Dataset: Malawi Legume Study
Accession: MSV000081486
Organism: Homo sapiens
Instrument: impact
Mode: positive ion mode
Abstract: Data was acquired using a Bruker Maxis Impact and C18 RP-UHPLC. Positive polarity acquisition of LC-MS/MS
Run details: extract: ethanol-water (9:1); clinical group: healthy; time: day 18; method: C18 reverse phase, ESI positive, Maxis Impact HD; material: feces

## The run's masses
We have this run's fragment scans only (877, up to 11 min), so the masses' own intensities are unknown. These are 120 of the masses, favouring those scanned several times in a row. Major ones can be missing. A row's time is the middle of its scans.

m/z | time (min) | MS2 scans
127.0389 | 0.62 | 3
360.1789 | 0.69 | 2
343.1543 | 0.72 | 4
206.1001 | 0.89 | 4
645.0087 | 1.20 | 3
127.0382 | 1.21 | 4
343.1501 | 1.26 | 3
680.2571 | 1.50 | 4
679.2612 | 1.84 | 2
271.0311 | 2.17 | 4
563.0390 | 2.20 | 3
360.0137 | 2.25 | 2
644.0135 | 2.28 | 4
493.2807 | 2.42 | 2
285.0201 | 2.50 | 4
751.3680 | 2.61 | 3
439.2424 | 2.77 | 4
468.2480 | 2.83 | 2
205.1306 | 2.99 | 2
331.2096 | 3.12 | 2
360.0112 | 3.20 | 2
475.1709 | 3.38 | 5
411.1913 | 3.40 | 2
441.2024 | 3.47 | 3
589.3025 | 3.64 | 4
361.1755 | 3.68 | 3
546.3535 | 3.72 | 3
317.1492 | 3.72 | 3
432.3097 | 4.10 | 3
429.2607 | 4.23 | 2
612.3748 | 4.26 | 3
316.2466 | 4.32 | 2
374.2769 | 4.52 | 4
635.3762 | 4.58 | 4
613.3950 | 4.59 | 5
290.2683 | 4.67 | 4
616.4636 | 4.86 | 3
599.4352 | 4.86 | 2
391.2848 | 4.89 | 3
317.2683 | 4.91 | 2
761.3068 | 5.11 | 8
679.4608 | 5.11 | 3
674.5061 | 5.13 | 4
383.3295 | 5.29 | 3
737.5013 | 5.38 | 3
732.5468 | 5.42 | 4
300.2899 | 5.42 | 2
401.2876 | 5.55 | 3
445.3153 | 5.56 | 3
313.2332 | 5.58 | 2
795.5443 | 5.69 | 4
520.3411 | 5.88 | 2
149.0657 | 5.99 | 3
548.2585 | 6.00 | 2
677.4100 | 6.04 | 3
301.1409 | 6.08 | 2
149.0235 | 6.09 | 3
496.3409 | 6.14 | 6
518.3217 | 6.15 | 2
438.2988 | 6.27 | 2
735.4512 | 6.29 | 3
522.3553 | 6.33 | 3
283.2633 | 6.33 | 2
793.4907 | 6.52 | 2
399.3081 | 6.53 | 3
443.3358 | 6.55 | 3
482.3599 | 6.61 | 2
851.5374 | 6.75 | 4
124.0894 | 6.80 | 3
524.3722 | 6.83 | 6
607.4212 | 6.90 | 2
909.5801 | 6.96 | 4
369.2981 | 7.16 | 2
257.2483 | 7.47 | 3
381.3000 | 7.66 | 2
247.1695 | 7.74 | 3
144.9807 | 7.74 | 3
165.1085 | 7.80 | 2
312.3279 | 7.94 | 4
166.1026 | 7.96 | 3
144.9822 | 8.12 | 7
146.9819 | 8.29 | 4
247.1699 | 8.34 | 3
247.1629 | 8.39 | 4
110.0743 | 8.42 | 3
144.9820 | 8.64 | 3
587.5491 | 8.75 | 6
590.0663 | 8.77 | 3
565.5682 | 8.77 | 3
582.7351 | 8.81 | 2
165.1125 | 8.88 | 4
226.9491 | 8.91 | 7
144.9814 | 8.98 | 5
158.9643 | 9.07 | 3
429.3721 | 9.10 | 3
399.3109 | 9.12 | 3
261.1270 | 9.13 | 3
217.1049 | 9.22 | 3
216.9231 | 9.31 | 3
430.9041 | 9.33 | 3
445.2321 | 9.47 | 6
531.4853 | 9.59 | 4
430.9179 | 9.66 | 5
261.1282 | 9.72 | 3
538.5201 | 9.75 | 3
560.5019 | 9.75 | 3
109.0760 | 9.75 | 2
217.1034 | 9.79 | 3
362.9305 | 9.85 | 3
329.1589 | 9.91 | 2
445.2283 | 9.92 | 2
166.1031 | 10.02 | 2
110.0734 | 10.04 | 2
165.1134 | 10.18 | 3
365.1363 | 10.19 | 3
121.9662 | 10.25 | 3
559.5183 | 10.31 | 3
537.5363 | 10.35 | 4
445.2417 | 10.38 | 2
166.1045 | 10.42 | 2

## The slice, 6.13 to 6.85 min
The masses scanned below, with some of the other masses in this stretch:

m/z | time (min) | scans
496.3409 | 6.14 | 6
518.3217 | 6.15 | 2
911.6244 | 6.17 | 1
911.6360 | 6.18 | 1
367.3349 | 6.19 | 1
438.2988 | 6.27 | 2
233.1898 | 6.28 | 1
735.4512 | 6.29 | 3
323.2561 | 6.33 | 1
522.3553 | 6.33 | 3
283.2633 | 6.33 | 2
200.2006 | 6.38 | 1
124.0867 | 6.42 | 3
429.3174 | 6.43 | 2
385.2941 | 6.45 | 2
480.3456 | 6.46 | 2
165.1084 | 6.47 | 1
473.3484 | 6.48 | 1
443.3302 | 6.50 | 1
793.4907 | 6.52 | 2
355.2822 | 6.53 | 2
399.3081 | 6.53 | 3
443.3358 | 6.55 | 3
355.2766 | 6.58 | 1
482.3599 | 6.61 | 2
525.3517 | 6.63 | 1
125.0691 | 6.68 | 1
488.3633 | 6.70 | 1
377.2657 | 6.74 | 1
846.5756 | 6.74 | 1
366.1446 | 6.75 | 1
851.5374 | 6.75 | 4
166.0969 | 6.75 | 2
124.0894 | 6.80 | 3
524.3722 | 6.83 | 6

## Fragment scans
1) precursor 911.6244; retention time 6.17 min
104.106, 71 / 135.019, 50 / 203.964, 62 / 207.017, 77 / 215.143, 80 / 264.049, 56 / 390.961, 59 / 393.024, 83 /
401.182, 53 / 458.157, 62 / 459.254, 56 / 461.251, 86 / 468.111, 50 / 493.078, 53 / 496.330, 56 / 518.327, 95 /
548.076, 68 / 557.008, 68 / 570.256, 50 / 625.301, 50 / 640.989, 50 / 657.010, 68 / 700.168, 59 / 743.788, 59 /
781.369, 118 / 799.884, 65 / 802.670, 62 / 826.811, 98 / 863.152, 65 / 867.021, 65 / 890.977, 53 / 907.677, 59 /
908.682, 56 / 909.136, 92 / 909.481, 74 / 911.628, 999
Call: Ion formula C45H92NaO16+; adduct and structure open. This ion alone may not settle the call.

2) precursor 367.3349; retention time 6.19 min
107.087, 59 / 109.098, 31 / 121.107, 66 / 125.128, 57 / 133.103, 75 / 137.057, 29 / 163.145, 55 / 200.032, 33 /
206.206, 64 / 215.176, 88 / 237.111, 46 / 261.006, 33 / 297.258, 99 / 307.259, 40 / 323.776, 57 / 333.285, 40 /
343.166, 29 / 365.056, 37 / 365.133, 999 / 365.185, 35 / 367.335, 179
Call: Ion formula probably C27H43+. This scan alone may not settle the call. Some main peaks are unassigned, so the spectrum may be mixed.

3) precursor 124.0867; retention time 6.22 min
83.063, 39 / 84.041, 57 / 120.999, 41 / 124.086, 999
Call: Ion formula probably C6H10N3+.

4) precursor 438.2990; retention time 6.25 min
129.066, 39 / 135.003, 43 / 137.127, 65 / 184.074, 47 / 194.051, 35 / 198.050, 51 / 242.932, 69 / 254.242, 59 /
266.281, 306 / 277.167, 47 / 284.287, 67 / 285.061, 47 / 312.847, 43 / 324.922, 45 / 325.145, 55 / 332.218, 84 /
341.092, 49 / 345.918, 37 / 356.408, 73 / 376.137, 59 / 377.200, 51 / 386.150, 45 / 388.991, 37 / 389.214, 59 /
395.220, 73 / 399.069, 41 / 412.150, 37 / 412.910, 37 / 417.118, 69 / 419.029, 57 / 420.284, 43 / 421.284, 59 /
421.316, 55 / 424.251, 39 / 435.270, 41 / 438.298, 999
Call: Ion formula probably C21H45NO6P+.

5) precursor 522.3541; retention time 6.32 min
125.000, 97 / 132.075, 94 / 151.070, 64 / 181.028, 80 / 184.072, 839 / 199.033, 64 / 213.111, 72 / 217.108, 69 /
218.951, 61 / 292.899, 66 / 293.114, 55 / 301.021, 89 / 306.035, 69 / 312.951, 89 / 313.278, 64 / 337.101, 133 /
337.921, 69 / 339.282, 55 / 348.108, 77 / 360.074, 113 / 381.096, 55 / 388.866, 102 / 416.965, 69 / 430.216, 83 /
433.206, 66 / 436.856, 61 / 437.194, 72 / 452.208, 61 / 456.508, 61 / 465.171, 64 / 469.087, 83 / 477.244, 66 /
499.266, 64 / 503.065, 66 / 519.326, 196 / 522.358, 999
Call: Ion formula probably C26H53NO7P+. Likely class: Glycerophospholipids.
Peak assignments: 125.000 C2H6O4P+ | 184.072 C5H15NO4P+ | 213.111 C11H17O4+ | 293.114 C12H22O6P+ | 522.358 C26H53NO7P+ precursor

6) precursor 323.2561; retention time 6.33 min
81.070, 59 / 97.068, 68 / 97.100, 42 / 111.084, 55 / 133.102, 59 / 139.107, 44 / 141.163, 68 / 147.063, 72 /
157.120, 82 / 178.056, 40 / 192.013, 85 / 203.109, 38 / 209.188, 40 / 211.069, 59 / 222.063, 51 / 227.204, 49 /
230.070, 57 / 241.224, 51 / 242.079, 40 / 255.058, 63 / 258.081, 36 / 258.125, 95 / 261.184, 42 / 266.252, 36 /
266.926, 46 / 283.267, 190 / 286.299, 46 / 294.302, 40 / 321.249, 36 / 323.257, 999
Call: Ion formula probably C20H35O3+. This scan alone may not settle the call.

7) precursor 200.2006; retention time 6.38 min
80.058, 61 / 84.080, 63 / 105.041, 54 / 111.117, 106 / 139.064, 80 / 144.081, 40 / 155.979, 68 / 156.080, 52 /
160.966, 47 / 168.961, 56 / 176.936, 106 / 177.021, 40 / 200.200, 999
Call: C12H26NO+; most likely C12H25NO as [M+H]+. No structure assigned.

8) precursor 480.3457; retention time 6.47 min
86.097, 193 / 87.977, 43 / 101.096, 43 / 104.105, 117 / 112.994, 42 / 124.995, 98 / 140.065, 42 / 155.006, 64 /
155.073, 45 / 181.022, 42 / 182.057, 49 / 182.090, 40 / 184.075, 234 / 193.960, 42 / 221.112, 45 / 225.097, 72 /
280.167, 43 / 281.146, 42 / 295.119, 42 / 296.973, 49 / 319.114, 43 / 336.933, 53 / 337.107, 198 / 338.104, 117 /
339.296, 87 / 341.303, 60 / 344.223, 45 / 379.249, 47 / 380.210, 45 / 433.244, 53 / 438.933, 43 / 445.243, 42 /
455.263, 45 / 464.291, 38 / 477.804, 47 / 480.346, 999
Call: Ion formula C24H51NO6P+; adduct and structure open.

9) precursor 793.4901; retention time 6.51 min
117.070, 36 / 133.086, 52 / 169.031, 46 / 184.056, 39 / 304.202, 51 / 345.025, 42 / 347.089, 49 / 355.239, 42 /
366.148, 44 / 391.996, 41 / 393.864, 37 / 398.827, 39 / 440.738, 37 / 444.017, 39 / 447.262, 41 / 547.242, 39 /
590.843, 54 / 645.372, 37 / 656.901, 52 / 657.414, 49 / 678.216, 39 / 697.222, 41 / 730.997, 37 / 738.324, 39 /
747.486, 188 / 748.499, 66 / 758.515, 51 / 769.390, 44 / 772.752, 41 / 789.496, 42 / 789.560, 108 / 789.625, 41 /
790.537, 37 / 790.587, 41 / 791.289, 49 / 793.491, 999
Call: Neutral losses: CH2O2 to 747.486. Fragments with one fitting formula: 117.070 C9H9+. Formula: undetermined. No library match.

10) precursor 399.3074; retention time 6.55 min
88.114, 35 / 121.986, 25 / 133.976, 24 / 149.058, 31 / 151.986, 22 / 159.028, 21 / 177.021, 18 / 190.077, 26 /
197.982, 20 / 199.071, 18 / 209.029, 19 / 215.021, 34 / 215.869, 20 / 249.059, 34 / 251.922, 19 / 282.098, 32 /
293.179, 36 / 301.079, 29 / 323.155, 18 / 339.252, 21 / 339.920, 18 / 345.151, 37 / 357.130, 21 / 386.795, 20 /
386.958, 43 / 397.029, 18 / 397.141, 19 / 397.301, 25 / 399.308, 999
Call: Ion formula probably C21H44NaO5+. This ion alone may not settle the call.

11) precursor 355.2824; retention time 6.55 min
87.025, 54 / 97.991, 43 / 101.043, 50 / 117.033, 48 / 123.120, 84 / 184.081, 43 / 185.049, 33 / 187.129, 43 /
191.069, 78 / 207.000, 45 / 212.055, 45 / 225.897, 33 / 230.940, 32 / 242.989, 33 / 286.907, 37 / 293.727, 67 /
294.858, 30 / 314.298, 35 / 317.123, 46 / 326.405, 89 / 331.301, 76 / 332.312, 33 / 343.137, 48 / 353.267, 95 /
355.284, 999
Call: Ion formula probably C21H39O4+. This scan alone may not settle the call.

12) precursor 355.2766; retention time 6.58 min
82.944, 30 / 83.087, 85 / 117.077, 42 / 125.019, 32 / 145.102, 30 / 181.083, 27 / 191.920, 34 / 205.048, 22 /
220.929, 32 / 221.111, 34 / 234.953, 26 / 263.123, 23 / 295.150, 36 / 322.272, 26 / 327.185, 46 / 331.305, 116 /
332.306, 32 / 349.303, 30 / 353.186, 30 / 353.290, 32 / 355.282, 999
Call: Fragments with one fitting formula: 145.102 C11H13+, 83.087 C6H11+. Formula: undetermined. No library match.

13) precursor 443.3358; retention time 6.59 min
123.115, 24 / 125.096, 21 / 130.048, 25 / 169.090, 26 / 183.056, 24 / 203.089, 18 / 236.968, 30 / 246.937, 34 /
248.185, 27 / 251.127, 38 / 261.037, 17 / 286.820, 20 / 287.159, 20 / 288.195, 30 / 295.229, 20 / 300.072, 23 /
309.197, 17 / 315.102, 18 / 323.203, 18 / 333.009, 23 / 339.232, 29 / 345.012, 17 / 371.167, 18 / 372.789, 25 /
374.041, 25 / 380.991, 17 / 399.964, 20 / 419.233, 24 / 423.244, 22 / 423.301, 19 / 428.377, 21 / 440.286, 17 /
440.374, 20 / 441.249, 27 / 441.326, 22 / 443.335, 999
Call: Ion formula probably C23H48NaO6+. This ion alone may not settle the call.

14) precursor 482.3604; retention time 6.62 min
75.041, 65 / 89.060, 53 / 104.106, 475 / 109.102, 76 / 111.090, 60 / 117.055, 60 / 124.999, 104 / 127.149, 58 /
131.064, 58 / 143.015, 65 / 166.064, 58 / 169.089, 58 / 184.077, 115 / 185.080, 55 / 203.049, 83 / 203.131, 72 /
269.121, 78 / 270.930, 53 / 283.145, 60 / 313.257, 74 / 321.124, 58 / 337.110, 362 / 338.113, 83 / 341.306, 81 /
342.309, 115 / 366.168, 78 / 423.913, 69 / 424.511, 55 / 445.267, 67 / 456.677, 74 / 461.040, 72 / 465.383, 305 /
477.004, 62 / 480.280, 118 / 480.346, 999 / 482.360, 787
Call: Ion formula C24H53NO6P+; adduct and structure open. This scan alone may not settle the call.

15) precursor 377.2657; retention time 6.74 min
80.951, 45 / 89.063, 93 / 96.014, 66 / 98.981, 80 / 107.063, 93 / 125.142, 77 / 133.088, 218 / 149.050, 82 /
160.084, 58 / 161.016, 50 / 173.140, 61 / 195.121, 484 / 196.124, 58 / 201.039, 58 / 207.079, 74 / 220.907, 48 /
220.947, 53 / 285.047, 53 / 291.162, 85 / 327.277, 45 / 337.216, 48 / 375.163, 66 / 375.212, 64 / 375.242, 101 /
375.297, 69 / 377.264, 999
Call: Ion formula probably C21H38NaO4+. This scan alone may not settle the call.

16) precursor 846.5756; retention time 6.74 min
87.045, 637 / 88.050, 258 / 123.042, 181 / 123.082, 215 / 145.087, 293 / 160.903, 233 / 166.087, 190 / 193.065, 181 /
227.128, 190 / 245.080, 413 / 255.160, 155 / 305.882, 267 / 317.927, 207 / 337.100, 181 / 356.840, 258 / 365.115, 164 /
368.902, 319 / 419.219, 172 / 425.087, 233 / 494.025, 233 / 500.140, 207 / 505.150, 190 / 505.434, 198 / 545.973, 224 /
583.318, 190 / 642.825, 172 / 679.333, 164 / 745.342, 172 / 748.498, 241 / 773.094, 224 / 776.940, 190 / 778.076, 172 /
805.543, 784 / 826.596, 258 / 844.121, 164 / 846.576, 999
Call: Fragments with one fitting formula: 123.082 C8H11O+, 87.045 C4H7O2+. Formula: undetermined. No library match.

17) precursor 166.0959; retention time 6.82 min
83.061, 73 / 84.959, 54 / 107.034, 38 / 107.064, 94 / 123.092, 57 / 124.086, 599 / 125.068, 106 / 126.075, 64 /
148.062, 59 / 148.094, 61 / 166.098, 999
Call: Neutral losses: C2H2O to 124.086. Fragments with one fitting formula: 123.092 C7H11N2+, 83.061 C4H7N2+. Formula: undetermined. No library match.

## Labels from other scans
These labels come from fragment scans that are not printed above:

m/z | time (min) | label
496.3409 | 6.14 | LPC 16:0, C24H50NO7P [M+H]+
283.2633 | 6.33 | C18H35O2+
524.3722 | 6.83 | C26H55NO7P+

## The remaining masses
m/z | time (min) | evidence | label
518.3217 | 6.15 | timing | probably [M+Na]+ of the molecule that gives 496.3409 (LPC 16:0)
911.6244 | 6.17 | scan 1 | probably C45H92NaO16+
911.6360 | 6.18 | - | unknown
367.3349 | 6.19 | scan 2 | tentatively C27H43+ (the spectrum may be mixed)
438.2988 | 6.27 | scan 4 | tentatively C21H45NO6P+
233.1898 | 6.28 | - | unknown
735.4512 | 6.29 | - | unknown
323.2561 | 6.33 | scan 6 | tentatively C20H35O3+
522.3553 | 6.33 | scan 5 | tentatively C26H53NO7P+
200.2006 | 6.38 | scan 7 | probably C12H25NO [M+H]+
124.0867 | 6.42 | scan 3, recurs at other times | tentatively C6H10N3+ (perhaps background, or a peak's tail)
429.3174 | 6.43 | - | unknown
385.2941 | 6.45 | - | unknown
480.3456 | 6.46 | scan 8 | probably C24H51NO6P+
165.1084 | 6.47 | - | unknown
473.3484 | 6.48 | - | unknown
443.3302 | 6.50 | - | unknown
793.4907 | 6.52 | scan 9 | unknown
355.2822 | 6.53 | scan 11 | tentatively C21H39O4+
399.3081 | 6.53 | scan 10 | tentatively C21H44NaO5+
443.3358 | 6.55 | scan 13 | tentatively C23H48NaO6+
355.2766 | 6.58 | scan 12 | unknown
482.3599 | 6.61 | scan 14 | probably C24H53NO6P+
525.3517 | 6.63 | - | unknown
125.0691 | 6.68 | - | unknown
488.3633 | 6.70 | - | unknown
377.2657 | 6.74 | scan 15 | tentatively C21H38NaO4+
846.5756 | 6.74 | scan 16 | unknown
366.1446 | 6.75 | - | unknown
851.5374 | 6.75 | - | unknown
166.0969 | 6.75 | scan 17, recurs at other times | unknown (perhaps background, or a peak's tail)
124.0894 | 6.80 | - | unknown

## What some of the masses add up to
- At 6.14 min, 2 masses probably come from one molecule, LPC 16:0 (C24H50NO7P): 496.3409 [M+H]+ and 518.3217 [M+Na]+.